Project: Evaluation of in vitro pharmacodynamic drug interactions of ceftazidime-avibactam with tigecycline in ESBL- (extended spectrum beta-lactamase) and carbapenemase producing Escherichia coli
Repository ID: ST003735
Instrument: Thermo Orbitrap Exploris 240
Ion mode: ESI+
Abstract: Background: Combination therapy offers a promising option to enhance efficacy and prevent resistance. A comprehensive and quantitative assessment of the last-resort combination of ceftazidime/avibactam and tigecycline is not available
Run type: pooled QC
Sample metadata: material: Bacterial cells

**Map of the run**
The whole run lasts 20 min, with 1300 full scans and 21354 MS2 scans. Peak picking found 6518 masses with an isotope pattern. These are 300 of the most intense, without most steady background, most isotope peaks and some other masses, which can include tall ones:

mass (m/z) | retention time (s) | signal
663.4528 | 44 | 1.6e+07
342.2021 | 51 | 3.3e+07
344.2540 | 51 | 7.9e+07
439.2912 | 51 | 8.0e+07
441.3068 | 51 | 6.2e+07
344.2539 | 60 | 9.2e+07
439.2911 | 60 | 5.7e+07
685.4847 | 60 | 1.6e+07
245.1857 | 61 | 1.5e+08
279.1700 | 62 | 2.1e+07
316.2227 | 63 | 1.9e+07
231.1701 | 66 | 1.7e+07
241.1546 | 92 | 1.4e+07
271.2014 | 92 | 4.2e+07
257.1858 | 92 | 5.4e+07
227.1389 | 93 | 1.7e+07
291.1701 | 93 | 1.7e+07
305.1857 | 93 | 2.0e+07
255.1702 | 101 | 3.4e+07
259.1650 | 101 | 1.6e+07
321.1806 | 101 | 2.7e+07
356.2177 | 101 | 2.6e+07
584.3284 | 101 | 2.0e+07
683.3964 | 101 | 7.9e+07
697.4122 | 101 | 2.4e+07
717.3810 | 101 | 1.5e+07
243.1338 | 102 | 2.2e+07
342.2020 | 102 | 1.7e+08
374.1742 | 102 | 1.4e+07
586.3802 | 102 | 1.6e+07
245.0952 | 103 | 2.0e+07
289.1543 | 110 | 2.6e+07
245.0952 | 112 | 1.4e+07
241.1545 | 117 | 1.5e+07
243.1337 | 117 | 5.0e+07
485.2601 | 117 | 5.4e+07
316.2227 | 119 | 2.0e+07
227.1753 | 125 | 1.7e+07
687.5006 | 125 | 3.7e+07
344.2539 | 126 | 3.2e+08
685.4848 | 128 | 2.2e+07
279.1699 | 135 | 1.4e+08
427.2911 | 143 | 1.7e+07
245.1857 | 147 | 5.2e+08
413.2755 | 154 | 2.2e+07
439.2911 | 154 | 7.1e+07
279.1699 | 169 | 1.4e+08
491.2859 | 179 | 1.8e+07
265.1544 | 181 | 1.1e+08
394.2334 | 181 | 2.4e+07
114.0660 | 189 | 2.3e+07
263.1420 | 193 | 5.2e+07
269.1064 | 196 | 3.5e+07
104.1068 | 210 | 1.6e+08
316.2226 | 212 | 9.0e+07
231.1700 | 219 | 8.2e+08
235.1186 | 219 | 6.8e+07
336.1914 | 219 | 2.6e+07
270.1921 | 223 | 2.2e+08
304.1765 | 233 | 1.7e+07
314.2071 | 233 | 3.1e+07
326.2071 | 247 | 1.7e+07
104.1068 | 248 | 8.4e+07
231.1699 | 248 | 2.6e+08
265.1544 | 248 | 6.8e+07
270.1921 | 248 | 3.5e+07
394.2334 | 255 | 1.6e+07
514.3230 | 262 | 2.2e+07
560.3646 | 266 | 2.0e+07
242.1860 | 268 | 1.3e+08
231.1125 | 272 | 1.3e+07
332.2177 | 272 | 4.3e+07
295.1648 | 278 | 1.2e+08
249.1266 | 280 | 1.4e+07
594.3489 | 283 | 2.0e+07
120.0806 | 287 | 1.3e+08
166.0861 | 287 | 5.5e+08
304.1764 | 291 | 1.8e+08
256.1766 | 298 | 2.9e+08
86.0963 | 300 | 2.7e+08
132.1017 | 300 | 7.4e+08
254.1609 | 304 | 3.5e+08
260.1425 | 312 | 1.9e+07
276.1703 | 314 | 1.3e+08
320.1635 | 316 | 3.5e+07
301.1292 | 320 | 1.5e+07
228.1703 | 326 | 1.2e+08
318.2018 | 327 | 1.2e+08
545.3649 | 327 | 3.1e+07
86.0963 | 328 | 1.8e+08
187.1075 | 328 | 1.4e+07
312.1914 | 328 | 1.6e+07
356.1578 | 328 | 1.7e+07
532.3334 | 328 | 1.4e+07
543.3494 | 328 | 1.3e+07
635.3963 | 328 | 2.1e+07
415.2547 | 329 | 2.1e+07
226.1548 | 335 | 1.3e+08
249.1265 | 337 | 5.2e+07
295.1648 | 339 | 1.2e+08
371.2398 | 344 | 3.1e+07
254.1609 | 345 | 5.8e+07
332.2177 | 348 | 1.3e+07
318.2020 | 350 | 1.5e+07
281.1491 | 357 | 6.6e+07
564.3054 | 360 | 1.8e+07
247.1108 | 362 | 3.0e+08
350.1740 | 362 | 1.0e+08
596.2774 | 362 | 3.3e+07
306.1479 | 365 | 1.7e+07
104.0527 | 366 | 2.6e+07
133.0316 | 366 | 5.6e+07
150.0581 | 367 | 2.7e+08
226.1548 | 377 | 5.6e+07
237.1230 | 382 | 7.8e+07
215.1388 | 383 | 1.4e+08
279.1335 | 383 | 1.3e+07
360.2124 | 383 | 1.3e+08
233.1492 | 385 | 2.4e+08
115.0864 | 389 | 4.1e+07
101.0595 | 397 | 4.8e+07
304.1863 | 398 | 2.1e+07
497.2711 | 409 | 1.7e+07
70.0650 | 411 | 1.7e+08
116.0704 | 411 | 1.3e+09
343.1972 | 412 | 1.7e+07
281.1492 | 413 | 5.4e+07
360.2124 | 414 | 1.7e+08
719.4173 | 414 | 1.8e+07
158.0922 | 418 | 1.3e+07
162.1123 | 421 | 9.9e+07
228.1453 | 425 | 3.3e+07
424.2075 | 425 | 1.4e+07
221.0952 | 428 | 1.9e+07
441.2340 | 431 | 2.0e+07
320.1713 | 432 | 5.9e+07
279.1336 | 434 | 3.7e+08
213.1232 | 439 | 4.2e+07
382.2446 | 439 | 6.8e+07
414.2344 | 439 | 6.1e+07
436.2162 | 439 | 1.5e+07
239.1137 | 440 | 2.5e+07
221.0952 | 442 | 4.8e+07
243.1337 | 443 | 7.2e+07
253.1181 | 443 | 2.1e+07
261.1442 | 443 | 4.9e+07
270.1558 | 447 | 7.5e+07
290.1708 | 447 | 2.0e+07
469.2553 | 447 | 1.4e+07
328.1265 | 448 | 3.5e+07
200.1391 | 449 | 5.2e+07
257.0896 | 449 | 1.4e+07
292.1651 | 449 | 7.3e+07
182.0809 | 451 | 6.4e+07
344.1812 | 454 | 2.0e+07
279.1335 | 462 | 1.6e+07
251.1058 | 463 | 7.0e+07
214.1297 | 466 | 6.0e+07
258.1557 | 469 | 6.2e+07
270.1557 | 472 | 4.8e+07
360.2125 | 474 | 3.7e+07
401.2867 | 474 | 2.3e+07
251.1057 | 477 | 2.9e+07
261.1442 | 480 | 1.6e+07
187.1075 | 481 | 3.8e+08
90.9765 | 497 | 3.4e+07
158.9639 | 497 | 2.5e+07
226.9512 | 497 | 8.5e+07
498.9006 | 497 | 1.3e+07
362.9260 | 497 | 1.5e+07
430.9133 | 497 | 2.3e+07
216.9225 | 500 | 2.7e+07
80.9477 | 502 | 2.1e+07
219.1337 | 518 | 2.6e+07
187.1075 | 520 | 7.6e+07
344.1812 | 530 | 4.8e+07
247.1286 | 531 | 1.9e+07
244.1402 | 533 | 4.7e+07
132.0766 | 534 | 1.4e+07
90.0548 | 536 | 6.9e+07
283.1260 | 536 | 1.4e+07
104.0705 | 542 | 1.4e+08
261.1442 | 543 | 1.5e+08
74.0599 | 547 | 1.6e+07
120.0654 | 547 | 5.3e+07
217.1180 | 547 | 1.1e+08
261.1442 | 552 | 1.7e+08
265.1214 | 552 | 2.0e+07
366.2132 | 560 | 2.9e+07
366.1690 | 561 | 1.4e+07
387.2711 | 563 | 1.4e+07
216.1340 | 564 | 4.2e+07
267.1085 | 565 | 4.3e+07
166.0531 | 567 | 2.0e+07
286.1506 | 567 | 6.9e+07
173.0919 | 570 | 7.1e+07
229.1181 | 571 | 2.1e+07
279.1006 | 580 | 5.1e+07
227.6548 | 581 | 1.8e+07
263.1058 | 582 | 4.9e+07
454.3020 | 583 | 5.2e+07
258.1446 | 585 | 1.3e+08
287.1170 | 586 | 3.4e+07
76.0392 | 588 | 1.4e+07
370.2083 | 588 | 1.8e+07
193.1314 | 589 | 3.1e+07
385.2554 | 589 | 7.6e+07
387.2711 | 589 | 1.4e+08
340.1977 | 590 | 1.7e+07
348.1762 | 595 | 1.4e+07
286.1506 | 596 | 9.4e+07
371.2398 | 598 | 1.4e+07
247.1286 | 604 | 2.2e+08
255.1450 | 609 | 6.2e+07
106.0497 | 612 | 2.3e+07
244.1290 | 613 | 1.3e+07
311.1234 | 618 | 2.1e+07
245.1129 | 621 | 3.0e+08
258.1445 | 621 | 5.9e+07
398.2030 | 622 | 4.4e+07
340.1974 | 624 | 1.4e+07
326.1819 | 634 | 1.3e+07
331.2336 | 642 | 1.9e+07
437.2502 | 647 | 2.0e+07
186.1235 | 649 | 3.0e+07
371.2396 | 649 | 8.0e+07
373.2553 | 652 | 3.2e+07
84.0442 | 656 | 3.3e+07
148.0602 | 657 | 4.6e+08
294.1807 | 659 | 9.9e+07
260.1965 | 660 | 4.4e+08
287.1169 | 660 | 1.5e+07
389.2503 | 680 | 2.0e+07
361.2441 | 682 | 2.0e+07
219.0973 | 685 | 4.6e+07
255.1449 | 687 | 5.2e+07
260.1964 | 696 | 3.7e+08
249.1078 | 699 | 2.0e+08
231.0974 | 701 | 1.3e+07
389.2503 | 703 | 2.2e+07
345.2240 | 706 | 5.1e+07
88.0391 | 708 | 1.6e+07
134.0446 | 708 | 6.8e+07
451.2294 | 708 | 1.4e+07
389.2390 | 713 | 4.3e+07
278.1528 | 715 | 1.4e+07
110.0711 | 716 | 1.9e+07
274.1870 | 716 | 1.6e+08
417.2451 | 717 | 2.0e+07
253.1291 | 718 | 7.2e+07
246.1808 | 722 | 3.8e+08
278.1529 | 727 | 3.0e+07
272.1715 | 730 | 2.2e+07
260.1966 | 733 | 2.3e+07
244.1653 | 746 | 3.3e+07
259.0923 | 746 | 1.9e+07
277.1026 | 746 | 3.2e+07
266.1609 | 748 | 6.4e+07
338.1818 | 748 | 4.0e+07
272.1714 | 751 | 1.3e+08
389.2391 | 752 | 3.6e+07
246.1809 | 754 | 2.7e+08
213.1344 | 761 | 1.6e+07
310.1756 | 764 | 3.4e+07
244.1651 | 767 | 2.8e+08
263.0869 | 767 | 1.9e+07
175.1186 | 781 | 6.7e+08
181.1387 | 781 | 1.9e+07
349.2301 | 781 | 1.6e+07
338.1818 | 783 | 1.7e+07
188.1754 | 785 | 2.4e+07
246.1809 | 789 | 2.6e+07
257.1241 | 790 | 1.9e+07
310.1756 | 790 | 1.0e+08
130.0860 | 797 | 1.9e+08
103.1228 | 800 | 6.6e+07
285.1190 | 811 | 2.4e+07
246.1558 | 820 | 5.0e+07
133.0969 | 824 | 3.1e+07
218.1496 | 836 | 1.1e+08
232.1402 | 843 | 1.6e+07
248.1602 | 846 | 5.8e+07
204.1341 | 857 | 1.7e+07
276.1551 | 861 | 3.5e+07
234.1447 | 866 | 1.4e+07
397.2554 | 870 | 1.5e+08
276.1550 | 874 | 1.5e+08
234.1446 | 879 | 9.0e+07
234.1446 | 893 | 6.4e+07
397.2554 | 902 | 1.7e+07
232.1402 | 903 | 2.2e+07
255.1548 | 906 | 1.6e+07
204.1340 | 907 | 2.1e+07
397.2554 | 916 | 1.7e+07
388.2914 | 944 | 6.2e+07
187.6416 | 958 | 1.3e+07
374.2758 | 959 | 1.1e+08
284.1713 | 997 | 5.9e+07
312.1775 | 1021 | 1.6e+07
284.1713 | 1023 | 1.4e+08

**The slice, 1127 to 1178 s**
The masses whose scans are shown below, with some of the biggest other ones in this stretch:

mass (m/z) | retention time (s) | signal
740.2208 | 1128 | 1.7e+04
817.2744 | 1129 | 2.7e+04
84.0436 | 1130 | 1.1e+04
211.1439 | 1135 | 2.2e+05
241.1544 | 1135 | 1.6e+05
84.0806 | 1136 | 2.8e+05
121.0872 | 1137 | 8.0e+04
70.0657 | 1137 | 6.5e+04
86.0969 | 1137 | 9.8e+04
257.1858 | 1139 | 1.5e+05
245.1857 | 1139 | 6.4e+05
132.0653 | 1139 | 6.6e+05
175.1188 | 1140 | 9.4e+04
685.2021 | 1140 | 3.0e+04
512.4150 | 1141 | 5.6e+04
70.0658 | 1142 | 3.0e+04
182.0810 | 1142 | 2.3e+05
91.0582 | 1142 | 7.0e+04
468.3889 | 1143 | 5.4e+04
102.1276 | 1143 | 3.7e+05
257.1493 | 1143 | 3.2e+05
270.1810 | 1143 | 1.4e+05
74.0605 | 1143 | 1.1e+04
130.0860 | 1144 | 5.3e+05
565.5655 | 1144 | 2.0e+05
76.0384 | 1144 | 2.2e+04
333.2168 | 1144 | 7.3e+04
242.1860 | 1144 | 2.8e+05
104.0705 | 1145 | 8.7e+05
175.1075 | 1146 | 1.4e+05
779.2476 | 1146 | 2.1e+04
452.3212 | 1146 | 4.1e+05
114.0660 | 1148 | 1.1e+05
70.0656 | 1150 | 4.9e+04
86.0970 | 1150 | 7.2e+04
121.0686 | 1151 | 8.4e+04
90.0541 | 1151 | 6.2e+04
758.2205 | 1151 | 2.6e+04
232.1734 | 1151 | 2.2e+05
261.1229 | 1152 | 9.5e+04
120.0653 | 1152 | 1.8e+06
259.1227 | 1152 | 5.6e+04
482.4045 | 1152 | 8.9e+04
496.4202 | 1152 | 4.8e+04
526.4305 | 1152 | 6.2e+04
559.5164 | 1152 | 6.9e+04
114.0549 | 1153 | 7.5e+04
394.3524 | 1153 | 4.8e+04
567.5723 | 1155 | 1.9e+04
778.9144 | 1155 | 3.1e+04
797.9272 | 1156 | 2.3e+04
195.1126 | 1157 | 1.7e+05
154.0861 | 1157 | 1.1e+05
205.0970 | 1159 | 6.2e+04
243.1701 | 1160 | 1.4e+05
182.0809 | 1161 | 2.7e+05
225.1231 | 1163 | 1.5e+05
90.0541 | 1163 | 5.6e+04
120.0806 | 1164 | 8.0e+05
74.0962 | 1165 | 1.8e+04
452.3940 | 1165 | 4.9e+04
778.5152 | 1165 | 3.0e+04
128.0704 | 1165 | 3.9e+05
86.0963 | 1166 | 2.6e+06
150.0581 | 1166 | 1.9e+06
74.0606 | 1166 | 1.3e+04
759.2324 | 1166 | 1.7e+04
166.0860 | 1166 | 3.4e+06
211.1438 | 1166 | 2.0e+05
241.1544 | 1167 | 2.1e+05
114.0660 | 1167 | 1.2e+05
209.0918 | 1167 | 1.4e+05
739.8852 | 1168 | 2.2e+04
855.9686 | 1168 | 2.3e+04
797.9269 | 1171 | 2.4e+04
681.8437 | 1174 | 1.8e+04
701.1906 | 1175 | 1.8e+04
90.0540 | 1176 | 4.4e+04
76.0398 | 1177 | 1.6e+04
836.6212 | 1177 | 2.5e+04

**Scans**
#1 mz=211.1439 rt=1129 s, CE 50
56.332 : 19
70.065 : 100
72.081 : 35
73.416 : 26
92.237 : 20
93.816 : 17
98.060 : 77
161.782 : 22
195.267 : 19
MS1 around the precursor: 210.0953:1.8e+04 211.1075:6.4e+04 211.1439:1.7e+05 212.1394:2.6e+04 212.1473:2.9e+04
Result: C11H19N2O2+; most likely C11H18N2O2 as [M+H]+. No structure assigned. Likely class: Carboxylic acids and derivatives.
Peak formulas, by exact mass: 98.060: C5H8NO+ | 72.081: C4H10N+ | 70.065: C4H8N+
Possible structures for C11H18N2O2 [M+H]+ (probability): Cyclo(proline-leucine), CC(C)CC1NC(=O)C2CCCN2C1=O, p=34% | none of these, p=66%

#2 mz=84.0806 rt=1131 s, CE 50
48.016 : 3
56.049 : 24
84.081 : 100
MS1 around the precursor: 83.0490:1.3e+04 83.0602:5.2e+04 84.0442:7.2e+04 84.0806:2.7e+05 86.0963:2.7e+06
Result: The ion is C5H10N+. This scan alone may not settle the call.
Peak formulas, by exact mass: 84.081: C5H10N+ precursor | 56.049: C3H6N+ (loss of C2H4)
Possible structures for C5H9N [M+H]+ (probability): Pentanenitrile, CCCCC#N, p=13% | 2-Methylbutyronitrile, CCC(C)C#N, p=4% | none of these, p=83%

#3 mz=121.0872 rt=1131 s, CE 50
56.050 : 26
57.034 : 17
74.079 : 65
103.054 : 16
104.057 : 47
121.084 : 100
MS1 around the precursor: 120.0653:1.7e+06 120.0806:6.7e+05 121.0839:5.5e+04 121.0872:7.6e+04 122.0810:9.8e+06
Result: Fragments with one fitting formula: 56.050 C3H6N+. Formula: undetermined. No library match. The spectrum may be mixed.

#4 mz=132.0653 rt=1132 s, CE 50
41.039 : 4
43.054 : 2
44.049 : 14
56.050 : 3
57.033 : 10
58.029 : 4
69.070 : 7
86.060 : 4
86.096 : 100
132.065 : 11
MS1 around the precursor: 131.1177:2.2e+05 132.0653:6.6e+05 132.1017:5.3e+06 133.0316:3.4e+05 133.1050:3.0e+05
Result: The ion is C5H10NO3+. Much of the strong signal is not assigned to this ion. The spectrum may be mixed.

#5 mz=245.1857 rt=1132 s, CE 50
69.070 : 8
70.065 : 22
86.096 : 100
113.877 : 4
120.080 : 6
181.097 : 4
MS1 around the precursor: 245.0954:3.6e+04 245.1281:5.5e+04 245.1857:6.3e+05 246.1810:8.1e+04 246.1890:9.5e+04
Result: Tentatively H-Leu-Ile-OH, CCC(C)C(NC(=O)C(N)CC(C)C)C(=O)O or a related isomer (C12H24N2O3, [M+H]+). Likely class: Carboxylic acids and derivatives.
Peak formulas, by exact mass: 120.080: C8H10N+ | 86.096: C5H12N+ | 70.065: C4H8N+ | 69.070: C5H9+

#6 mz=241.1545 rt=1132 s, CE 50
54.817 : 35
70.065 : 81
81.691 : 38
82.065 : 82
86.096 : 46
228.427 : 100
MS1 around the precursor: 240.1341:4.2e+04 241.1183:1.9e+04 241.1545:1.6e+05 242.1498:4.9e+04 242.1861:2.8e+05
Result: C12H21N2O3+; most likely C12H20N2O3 as [M+H]+. No structure assigned. Likely class: Carboxylic acids and derivatives.
Peak formulas, by exact mass: 86.096: C5H12N+ | 82.065: C5H8N+ | 70.065: C4H8N+

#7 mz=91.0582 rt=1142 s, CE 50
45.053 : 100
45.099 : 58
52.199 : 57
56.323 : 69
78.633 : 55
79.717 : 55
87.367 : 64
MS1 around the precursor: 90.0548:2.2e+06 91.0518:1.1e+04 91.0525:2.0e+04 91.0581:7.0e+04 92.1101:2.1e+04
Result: The ion is C3H8NO2+. What was isolated is the M+1 isotope of that ion.

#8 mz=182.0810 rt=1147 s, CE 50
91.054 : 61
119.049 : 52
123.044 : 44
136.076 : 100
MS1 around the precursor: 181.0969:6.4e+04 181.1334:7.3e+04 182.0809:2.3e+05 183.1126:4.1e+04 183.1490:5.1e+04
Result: Tentatively Tyrosine, NC(Cc1ccc(O)cc1)C(=O)O or a related isomer (C9H11NO3, [M+H]+). Likely class: Carboxylic acids and derivatives.
Peak formulas, by exact mass: 136.076: C8H10NO+ (loss of CH2O2) | 123.044: C7H7O2+ (loss of C2H5NO) | 119.049: C8H7O+ (loss of CH5NO2) | 91.054: C7H7+ (loss of C2H5NO3)
Possible structures for C9H11NO3 [M+H]+ (probability): Tyrosine, NC(Cc1ccc(O)cc1)C(=O)O, p=43% | 3-Hydroxyphenylalanine, NC(Cc1cccc(O)c1)C(=O)O, p=4% | o-Tyrosine, NC(Cc1ccccc1O)C(=O)O, p=3% | none of these, p=50%

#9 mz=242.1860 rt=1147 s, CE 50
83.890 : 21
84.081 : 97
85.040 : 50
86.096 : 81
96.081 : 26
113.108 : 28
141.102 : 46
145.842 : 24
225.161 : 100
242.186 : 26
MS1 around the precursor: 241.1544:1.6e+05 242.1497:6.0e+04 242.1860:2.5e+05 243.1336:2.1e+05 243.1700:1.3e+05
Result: C12H24N3O2+; most likely C12H23N3O2 as [M+H]+. No structure assigned.
Peak formulas, by exact mass: 242.186: C12H24N3O2+ precursor | 225.161: C12H21N2O2+ (loss of NH3) | 141.102: C7H13N2O+ | 113.108: C6H13N2+ | 96.081: C6H10N+ | 86.096: C5H12N+ | 85.040: C3H5N2O+ | 84.081: C5H10N+
Possible structures for C12H23N3O2 [M+H]+ (probability): 3-(4-aminobutyl)-6-(2-methylpropyl)piperazine-2,5-dione, CC(C)CC1NC(=O)C(CCCCN)NC1=O, p=34% | 3-(4-aminobutyl)-6-[(2S)-butan-2-yl]piperazine-2,5-dione, CCC(C)C1NC(=O)C(CCCCN)NC1=O (in silico), p=12% | none of these, p=54%

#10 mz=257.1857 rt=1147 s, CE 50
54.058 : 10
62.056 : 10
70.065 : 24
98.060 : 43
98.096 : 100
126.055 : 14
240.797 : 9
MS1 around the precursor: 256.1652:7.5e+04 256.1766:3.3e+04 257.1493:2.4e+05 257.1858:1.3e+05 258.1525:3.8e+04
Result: Ion formula probably C13H25N2O3+. The spectrum may be mixed.
Peak formulas, by exact mass: 126.055: C6H8NO2+ | 98.096: C6H12N+ | 98.060: C5H8NO+ | 70.065: C4H8N+

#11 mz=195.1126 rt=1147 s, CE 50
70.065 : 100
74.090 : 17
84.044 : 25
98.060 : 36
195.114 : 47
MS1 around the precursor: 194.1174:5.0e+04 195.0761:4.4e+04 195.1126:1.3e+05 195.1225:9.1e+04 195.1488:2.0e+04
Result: C10H15N2O2+; most likely C10H14N2O2 as [M+H]+. No structure assigned. The spectrum may be mixed.
Peak formulas, by exact mass: 195.114: C10H15N2O2+ precursor | 98.060: C5H8NO+ (loss of C5H7NO) | 84.044: C4H6NO+ | 70.065: C4H8N+
Possible structures for C10H14N2O2 [M+H]+ (probability): O=C1C2CCCN2C(=O)C2CCCN12, p=40% | none of these, p=60%

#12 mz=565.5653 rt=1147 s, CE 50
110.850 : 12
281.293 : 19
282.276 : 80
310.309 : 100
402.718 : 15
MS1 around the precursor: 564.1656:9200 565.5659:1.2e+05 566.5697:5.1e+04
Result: The ion is C36H73N2O2+. This scan alone may not settle the call.

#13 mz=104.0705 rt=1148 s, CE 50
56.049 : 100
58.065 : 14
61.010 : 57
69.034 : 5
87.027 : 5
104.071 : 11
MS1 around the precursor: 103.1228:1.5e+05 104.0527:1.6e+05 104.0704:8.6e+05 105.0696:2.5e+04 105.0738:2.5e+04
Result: C4H10NO2+; most likely C4H9NO2 as [M+H]+. No structure assigned.
Peak formulas, by exact mass: 104.071: C4H10NO2+ precursor | 69.034: C4H5O+ (loss of H2O + NH3) | 58.065: C3H8N+ (loss of CH2O2) | 56.049: C3H6N+ (loss of CH4O2)
Possible structures for C4H9NO2 [M+H]+ (probability): (3-aminooxetan-3-yl)methanol, NC1(CO)COC1, p=11% | none of these, p=89%

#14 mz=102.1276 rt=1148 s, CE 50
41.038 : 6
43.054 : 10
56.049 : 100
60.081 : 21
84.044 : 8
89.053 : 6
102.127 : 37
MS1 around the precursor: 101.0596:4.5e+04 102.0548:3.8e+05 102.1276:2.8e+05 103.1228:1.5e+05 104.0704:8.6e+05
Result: C6H16N+; most likely C6H15N as [M+H]+. No structure assigned. The spectrum may be mixed.

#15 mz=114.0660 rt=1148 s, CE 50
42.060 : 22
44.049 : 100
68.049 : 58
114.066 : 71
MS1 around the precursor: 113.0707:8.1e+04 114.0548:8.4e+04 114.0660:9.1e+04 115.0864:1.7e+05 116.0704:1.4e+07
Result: C4H8N3O+; most likely C4H7N3O as [M+H]+. No structure assigned. The spectrum may be mixed.
Peak formulas, by exact mass: 114.066: C4H8N3O+ precursor | 44.049: C2H6N+ (loss of C2H2N2O)
Possible structures for C4H7N3O [M+H]+ (probability): Creatinine, CN1CC(=O)NC1=N, p=34% | none of these, p=66%

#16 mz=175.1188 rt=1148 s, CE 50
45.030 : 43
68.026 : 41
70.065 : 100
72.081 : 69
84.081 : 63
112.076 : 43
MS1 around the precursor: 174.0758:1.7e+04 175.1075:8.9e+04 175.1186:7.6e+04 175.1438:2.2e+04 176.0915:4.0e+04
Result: Likely Arginine, NC(N)=NCCCC(N)C(=O)O (C6H14N4O2, [M+H]+). Likely class: Carboxylic acids and derivatives. The spectrum may be mixed.
Peak formulas, by exact mass: 84.081: C5H10N+ (loss of CH5N3O2) | 72.081: C4H10N+ | 70.065: C4H8N+
Possible structures for C6H14N4O2 [M+H]+ (probability): Arginine, NC(N)=NCCCC(N)C(=O)O, p=71% | none of these, p=29%

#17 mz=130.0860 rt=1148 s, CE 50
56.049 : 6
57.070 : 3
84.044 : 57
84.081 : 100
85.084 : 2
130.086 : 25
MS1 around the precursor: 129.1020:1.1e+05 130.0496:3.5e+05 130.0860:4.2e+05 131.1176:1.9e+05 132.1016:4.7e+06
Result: [M+H]+ of C6H11NO2; best candidate, uncertain: Pipecolic acid, O=C(O)C1CCCCN1. Likely class: Carboxylic acids and derivatives. The spectrum may be mixed.
Peak formulas, by exact mass: 130.086: C6H12NO2+ precursor | 84.081: C5H10N+ (loss of CH2O2) | 84.044: C4H6NO+ (loss of C2H6O) | 56.049: C3H6N+ (loss of C3H6O2)
Possible structures for C6H11NO2 [M+H]+ (probability): Pipecolic acid, O=C(O)C1CCCCN1, p=70% | none of these, p=30%

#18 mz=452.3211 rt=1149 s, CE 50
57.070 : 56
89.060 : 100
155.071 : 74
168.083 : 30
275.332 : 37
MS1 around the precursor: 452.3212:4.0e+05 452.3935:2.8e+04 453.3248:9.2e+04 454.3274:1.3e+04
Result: Tentatively Bis[2-(2-butoxyethoxy)ethyl] hexandioate, CCCCOCCOCCOC(=O)CCCCC(=O)OCCOCCOCCCC or a related isomer (C22H42O8, [M+NH4]+).
Peak formulas, by exact mass: 155.071: C8H11O3+ | 89.060: C4H9O2+ | 57.070: C4H9+
Possible structures for C22H42O8 [M+NH4]+ (probability): Bis[2-(2-butoxyethoxy)ethyl] hexandioate, CCCCOCCOCCOC(=O)CCCCC(=O)OCCOCCOCCCC, p=42% | none of these, p=58%

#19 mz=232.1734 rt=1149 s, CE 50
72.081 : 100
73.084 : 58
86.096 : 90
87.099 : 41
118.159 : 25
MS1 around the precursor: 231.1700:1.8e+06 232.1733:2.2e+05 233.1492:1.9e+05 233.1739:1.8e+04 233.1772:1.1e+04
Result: Tentatively ValylIsoleucine, CCC(C)C(NC(=O)C(N)C(C)C)C(=O)O or a related isomer (C11H22N2O3, [M+H]+). Likely class: Carboxylic acids and derivatives. What was isolated is the M+1 isotope of that ion.

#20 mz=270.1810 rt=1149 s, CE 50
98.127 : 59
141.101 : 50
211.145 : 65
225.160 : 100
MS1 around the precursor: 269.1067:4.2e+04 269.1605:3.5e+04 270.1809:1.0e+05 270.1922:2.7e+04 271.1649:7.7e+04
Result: The ion is C13H24N3O3+. This scan alone may not settle the call.

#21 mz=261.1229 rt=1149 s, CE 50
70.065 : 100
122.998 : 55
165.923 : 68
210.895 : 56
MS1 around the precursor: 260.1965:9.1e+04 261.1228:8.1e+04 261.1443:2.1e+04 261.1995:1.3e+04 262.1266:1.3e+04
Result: Ion formula probably C14H17N2O3+. Much of the strong signal is not assigned to this ion.

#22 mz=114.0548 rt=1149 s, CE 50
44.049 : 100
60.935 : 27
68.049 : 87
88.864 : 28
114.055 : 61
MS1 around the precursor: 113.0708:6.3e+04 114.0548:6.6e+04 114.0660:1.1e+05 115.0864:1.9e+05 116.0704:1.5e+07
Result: C5H8NO2+; most likely C5H7NO2 as [M+H]+. No structure assigned. Likely class: Carboxylic acids and derivatives. The spectrum may be mixed.
Peak formulas, by exact mass: 114.055: C5H8NO2+ precursor | 68.049: C4H6N+ (loss of CH2O2) | 44.049: C2H6N+ (loss of C3H2O2)
Possible structures for C5H7NO2 [M+H]+ (probability): 1-Pyrroline-5-carboxylic acid, O=C(O)C1CCC=N1, p=19% | 2,5-Dihydro-1H-pyrrole-2-carboxylic acid, O=C(O)C1C=CCN1, p=4% | Acetic acid, 2-(prop-2-ynylamino)-, C#CCNCC(=O)O, p=4% | none of these, p=73%

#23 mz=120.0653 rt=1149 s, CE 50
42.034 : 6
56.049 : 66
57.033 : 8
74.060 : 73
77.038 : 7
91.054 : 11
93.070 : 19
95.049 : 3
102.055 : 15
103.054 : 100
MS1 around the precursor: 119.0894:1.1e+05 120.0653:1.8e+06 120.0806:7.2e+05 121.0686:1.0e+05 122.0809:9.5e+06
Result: The ion is C4H10NO3+. Likely class: Carboxylic acids and derivatives.
Peak formulas, by exact mass: 102.055: C4H8NO2+ (loss of H2O) | 74.060: C3H8NO+ (loss of CH2O2) | 57.033: C3H5O+ (loss of CH5NO2) | 56.049: C3H6N+ (loss of CH2O2 + H2O) | 42.034: C2H4N+ (loss of C2H6O3)

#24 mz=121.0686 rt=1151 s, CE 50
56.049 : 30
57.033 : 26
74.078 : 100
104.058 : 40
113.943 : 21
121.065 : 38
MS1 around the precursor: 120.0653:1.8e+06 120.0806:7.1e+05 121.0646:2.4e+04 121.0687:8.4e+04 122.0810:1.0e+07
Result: The ion is C4H10NO3+. What was isolated is the M+1 isotope of that ion. The spectrum may be mixed.

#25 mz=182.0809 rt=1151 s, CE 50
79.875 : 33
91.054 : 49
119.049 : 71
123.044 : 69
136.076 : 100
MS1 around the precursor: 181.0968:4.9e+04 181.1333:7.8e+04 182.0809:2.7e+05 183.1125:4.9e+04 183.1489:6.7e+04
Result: Tentatively Tyrosine, NC(Cc1ccc(O)cc1)C(=O)O or a related isomer (C9H11NO3, [M+H]+).
Peak formulas, by exact mass: 136.076: C8H10NO+ (loss of CH2O2) | 123.044: C7H7O2+ (loss of C2H5NO) | 119.049: C8H7O+ (loss of CH5NO2) | 91.054: C7H7+ (loss of C2H5NO3)
Possible structures for C9H11NO3 [M+H]+ (probability): Tyrosine, NC(Cc1ccc(O)cc1)C(=O)O, p=37% | 3-Hydroxyphenylalanine, NC(Cc1cccc(O)c1)C(=O)O, p=5% | o-Tyrosine, NC(Cc1ccccc1O)C(=O)O, p=4% | none of these, p=54%

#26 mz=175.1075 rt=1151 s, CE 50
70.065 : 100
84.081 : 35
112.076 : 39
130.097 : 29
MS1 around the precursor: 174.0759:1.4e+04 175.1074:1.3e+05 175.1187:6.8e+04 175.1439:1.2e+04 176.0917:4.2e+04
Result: The ion is C7H15N2O3+. Likely class: Carboxylic acids and derivatives.
Peak formulas, by exact mass: 112.076: C6H10NO+ (loss of CH5NO2) | 84.081: C5H10N+ (loss of C2H5NO3) | 70.065: C4H8N+

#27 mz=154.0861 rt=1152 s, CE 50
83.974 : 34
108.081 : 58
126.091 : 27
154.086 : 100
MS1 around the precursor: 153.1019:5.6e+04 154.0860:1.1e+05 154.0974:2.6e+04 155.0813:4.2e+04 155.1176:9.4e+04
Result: C8H12NO2+; most likely C8H11NO2 as [M+H]+. No structure assigned.
Peak formulas, by exact mass: 154.086: C8H12NO2+ precursor | 126.091: C7H12NO+ (loss of CO) | 108.081: C7H10N+ (loss of CH2O2)
Possible structures for C8H11NO2 [M+H]+ (probability): 2-(2,5-dihydropyridin-4-yl)ethyl formate, O=COCCC1=CCN=CC1, p=8% | 6-amino-4-oxatricyclo[4.2.1.03,7]nonan-5-one, NC12CC3CC(OC1=O)C2C3, p=4% | O=C(O)C1CC2CCCC2=N1, p=4% | 4,4-dimethyl-2-prop-1-en-2-yl-1,3-oxazol-5-one, C=C(C)C1=NC(C)(C)C(=O)O1, p=3% | none of these, p=81%

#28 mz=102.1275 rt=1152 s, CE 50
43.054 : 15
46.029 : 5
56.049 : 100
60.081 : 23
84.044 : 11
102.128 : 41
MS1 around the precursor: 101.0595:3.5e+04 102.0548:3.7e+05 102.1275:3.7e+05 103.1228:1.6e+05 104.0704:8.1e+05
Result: C6H16N+; most likely C6H15N as [M+H]+. No structure assigned. The spectrum may be mixed.

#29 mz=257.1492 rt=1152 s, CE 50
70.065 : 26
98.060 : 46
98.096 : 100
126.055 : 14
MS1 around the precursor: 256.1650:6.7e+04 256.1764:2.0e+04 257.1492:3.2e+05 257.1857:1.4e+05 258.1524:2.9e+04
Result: C12H21N2O4+; most likely C12H20N2O4 as [M+H]+. No structure assigned. Likely class: Carboxylic acids and derivatives.
Peak formulas, by exact mass: 126.055: C6H8NO2+ | 98.096: C6H12N+ | 98.060: C5H8NO+ | 70.065: C4H8N+

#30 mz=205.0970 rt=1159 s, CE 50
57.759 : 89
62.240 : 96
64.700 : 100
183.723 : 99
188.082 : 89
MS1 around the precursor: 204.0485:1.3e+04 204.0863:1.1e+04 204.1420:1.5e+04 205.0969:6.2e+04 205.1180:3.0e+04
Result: The ion is C11H13N2O2+. This scan alone may not settle the call. Much of the strong signal is not assigned to this ion.

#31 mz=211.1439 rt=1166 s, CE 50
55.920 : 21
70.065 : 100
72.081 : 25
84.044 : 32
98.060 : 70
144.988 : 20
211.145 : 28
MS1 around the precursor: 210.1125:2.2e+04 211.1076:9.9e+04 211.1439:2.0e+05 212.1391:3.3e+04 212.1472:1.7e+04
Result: The ion is C11H19N2O2+. Likely class: Carboxylic acids and derivatives.
Peak formulas, by exact mass: 211.145: C11H19N2O2+ precursor | 98.060: C5H8NO+ | 84.044: C4H6NO+ | 72.081: C4H10N+ | 70.065: C4H8N+

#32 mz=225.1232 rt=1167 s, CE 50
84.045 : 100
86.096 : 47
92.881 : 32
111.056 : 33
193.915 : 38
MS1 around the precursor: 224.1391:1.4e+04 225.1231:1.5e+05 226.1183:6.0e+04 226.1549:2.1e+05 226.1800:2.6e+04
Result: The ion is C11H17N2O3+. Likely class: Carboxylic acids and derivatives.
Peak formulas, by exact mass: 111.056: C5H7N2O+ | 86.096: C5H12N+ | 84.045: C4H6NO+
Possible structures for C11H18N2O4 [M+H-H2O]+ (probability): Pyroglutamylleucine, CC(C)CC(NC(=O)C1CCC(=O)N1)C(=O)O, p=15% | none of these, p=85%

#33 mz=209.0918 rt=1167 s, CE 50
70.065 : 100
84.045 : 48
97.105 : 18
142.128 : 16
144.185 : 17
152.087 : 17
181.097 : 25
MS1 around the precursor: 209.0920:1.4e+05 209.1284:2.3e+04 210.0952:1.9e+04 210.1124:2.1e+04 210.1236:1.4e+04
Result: The ion is C10H13N2O3+. Likely class: Carboxylic acids and derivatives.
Peak formulas, by exact mass: 181.097: C9H13N2O2+ (loss of CO) | 84.045: C4H6NO+ | 70.065: C4H8N+
Possible structures (probability): 1,7-diazatricyclo[7.3.0.03,7]dodecane-2,6,8-trione, O=C1C2CCC(=O)N2C(=O)C2CCCN12 as [M+H]+, p=21% | Cyclo(Pro-Glu), O=C(O)CCC1NC(=O)C2CCCN2C1=O as [M+H-H2O]+, p=10% | PyroGlu-Pro, O=C1CCC(C(=O)N2CCCC2C(=O)O)N1 as [M+H-H2O]+, p=6% | none of these, p=63%

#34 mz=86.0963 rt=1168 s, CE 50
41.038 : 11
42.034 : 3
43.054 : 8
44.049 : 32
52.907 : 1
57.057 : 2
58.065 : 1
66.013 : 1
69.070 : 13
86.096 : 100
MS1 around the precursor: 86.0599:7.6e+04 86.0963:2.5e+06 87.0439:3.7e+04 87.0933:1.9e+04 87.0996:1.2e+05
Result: The ion is C5H12N+.
Peak formulas, by exact mass: 86.096: C5H12N+ precursor | 69.070: C5H9+ (loss of NH3) | 44.049: C2H6N+ (loss of C3H6) | 43.054: C3H7+ (loss of C2H5N) | 42.034: C2H4N+ (loss of C3H8) | 41.038: C3H5+ (loss of C2H7N)

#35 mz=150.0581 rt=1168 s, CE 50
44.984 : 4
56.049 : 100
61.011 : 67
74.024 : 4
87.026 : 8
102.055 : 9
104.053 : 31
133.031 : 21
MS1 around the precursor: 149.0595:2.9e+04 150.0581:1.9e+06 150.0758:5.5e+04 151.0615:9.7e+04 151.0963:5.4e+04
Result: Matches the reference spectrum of Methionine. Formula C5H11NO2S, ion [M+H]+, structure CSCCC(N)C(=O)O. Regioisomers cannot be ruled out by MS2. (Carboxylic acids and derivatives).
Peak formulas, by exact mass: 133.031: C5H9O2S+ (loss of NH3) | 104.053: C4H10NS+ (loss of CH2O2) | 102.055: C4H8NO2+ (loss of CH4S) | 87.026: C4H7S+ (loss of CH5NO2) | 61.011: C2H5S+ (loss of C3H7NO2) | 56.049: C3H6N+ (loss of C2H6O2S)

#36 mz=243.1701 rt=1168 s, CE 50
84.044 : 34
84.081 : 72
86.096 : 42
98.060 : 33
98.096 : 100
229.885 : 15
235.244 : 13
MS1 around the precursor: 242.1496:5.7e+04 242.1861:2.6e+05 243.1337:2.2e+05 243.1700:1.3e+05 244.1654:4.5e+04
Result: The ion is C12H23N2O3+.
Peak formulas, by exact mass: 98.096: C6H12N+ | 98.060: C5H8NO+ | 86.096: C5H12N+ | 84.081: C5H10N+ | 84.044: C4H6NO+

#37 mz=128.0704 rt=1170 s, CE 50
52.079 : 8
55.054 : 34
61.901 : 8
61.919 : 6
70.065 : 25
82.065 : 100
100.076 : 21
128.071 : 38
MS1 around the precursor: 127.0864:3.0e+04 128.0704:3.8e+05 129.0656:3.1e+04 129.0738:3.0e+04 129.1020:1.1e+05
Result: The ion is C6H10NO2+.
Peak formulas, by exact mass: 128.071: C6H10NO2+ precursor | 100.076: C5H10NO+ (loss of CO) | 82.065: C5H8N+ (loss of CH2O2) | 70.065: C4H8N+ (loss of C2H2O2) | 55.054: C4H7+ (loss of C2H3NO2)

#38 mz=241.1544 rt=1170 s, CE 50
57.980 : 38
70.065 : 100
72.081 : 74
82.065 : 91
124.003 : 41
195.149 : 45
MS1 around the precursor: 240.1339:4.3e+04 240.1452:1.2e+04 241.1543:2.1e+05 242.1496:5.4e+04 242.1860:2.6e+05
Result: The ion is C12H21N2O3+. Likely class: Carboxylic acids and derivatives.
Peak formulas, by exact mass: 195.149: C11H19N2O+ (loss of CH2O2) | 82.065: C5H8N+ | 72.081: C4H10N+ | 70.065: C4H8N+

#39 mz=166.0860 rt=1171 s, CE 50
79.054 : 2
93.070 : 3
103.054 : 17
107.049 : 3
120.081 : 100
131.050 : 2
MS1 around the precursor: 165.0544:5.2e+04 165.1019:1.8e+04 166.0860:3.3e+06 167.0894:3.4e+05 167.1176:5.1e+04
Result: Level 2: Phenylalanine | C9H11NO2 | [M+H]+ | NC(Cc1ccccc1)C(=O)O. (Organic acids and derivatives > Carboxylic acids and derivatives).
Peak formulas, by exact mass: 131.050: C9H7O+ (loss of H2O + NH3) | 120.081: C8H10N+ (loss of CH2O2) | 107.049: C7H7O+ (loss of C2H5NO) | 103.054: C8H7+ (loss of CH5NO2) | 93.070: C7H9+ (loss of C2H3NO2) | 79.054: C6H7+ (loss of C3H5NO2)

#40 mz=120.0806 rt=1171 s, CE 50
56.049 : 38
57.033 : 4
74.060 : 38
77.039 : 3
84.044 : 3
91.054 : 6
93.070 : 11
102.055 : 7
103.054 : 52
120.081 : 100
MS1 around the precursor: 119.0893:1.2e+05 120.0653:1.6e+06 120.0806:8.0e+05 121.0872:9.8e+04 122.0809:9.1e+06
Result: The ion is C8H10N+. May be an in-source fragment.
Peak formulas, by exact mass: 120.081: C8H10N+ precursor | 103.054: C8H7+ (loss of NH3) | 93.070: C7H9+ (loss of HCN) | 91.054: C7H7+ (loss of CH3N) | 77.039: C6H5+ (loss of C2H5N) | 56.049: C3H6N+ (loss of C5H4)

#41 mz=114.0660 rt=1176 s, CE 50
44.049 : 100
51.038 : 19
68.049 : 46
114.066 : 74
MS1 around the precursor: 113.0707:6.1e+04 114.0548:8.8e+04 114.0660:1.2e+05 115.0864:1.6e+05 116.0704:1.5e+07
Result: C4H8N3O+; most likely C4H7N3O as [M+H]+. No structure assigned. The spectrum may be mixed.
Peak formulas, by exact mass: 114.066: C4H8N3O+ precursor | 44.049: C2H6N+ (loss of C2H2N2O)
Possible structures for C4H7N3O [M+H]+ (probability): Creatinine, CN1CC(=O)NC1=N, p=34% | none of these, p=66%

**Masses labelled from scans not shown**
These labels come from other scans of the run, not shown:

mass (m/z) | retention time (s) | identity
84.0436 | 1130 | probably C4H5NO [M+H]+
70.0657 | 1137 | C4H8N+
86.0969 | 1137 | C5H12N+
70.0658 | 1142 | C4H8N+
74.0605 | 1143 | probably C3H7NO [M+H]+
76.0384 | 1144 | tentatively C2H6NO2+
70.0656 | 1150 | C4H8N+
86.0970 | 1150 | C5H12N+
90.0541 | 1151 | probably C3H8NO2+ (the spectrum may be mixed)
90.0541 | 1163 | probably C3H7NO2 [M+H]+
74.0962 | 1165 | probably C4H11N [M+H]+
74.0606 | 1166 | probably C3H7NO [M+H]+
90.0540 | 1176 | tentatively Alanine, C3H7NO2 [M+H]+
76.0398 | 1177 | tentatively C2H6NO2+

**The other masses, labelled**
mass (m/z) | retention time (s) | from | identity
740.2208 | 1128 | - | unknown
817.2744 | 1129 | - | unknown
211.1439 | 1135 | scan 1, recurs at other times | probably C11H18N2O2 [M+H]+ (perhaps background, or a peak's tail)
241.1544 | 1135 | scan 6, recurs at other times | probably C12H20N2O3 [M+H]+ (perhaps background, or a peak's tail)
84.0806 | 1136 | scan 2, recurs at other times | probably C5H10N+ (perhaps background, or a peak's tail)
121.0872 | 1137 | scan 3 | unknown
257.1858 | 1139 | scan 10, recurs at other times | tentatively C13H25N2O3+ (the spectrum may be mixed) (perhaps background, or a peak's tail)
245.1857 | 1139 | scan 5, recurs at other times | tentatively H-Leu-Ile-OH or an isomer, C12H24N2O3 [M+H]+ (perhaps background, or a peak's tail)
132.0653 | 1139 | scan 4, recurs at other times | probably C5H10NO3+ (the spectrum may be mixed) (perhaps background, or a peak's tail)
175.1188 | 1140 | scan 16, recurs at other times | likely Arginine, C6H14N4O2 [M+H]+ (the spectrum may be mixed) (perhaps background, or a peak's tail)
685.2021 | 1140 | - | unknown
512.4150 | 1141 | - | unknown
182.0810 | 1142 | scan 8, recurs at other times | tentatively Tyrosine or an isomer, C9H11NO3 [M+H]+ (perhaps background, or a peak's tail)
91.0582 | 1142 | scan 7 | perhaps an isotope peak of C3H8NO2+
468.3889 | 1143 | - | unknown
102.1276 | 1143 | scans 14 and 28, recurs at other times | probably C6H15N [M+H]+ (the spectrum may be mixed) (perhaps background, or a peak's tail)
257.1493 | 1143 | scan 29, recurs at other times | probably C12H20N2O4 [M+H]+ (perhaps background, or a peak's tail)
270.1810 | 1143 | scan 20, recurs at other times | probably C13H24N3O3+ (perhaps background, or a peak's tail)
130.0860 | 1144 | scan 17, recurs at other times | tentatively Pipecolic acid, C6H11NO2 [M+H]+ (the spectrum may be mixed) (perhaps background, or a peak's tail)
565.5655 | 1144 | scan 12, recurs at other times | probably C36H73N2O2+ (perhaps background, or a peak's tail)
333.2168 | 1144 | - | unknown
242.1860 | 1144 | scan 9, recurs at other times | probably C12H23N3O2 [M+H]+ (perhaps background, or a peak's tail)
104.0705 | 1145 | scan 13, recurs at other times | probably C4H9NO2 [M+H]+ (perhaps background, or a peak's tail)
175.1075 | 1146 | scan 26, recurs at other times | C7H15N2O3+ (perhaps background, or a peak's tail)
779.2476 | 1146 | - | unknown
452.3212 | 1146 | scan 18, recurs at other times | tentatively Bis[2-(2-butoxyethoxy)ethyl] hexandioate or an isomer, C22H42O8 [M+NH4]+, usually a lab contaminant (perhaps background, or a peak's tail)
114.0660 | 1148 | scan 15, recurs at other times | probably C4H7N3O [M+H]+ (the spectrum may be mixed) (perhaps background, or a peak's tail)
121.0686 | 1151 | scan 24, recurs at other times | perhaps an isotope peak of C4H10NO3+ (perhaps background, or a peak's tail)
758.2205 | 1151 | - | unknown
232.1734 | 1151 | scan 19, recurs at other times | perhaps an isotope peak of C11H23N2O3+ (perhaps background, or a peak's tail)
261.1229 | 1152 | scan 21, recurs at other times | tentatively C14H17N2O3+ (the spectrum may be mixed) (perhaps background, or a peak's tail)
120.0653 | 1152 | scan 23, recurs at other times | C4H10NO3+ (perhaps background, or a peak's tail)
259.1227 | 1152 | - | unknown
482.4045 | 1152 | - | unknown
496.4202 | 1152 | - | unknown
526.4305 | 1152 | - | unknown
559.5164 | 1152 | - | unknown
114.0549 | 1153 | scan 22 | probably C5H7NO2 [M+H]+ (the spectrum may be mixed)
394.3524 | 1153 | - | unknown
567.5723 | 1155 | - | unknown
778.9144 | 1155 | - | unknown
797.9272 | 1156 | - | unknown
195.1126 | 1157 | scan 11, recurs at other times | probably C10H14N2O2 [M+H]+ (the spectrum may be mixed) (perhaps background, or a peak's tail)
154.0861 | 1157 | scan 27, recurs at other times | probably C8H11NO2 [M+H]+ (perhaps background, or a peak's tail)
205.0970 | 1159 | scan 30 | probably C11H13N2O2+ (the spectrum may be mixed)
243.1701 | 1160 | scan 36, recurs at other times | C12H23N2O3+ (perhaps background, or a peak's tail)
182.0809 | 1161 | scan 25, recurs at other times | tentatively Tyrosine or an isomer, C9H11NO3 [M+H]+ (perhaps background, or a peak's tail)
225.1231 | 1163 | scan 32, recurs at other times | C11H17N2O3+ (perhaps background, or a peak's tail)
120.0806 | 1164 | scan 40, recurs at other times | C8H10N+ (perhaps background, or a peak's tail)
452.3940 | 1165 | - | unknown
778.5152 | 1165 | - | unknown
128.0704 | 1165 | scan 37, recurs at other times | C6H10NO2+ (perhaps background, or a peak's tail)
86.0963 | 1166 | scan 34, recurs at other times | C5H12N+ (perhaps background, or a peak's tail)
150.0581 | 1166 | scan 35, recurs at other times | putatively Methionine, C5H11NO2S [M+H]+ (perhaps background, or a peak's tail)
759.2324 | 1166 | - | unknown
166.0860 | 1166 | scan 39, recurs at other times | putatively Phenylalanine, C9H11NO2 [M+H]+ (perhaps background, or a peak's tail)
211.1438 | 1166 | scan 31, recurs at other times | C11H19N2O2+ (perhaps background, or a peak's tail)
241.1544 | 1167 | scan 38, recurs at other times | C12H21N2O3+ (perhaps background, or a peak's tail)
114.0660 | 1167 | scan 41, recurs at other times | probably C4H7N3O [M+H]+ (the spectrum may be mixed) (perhaps background, or a peak's tail)
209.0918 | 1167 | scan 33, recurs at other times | C10H13N2O3+ (perhaps background, or a peak's tail)
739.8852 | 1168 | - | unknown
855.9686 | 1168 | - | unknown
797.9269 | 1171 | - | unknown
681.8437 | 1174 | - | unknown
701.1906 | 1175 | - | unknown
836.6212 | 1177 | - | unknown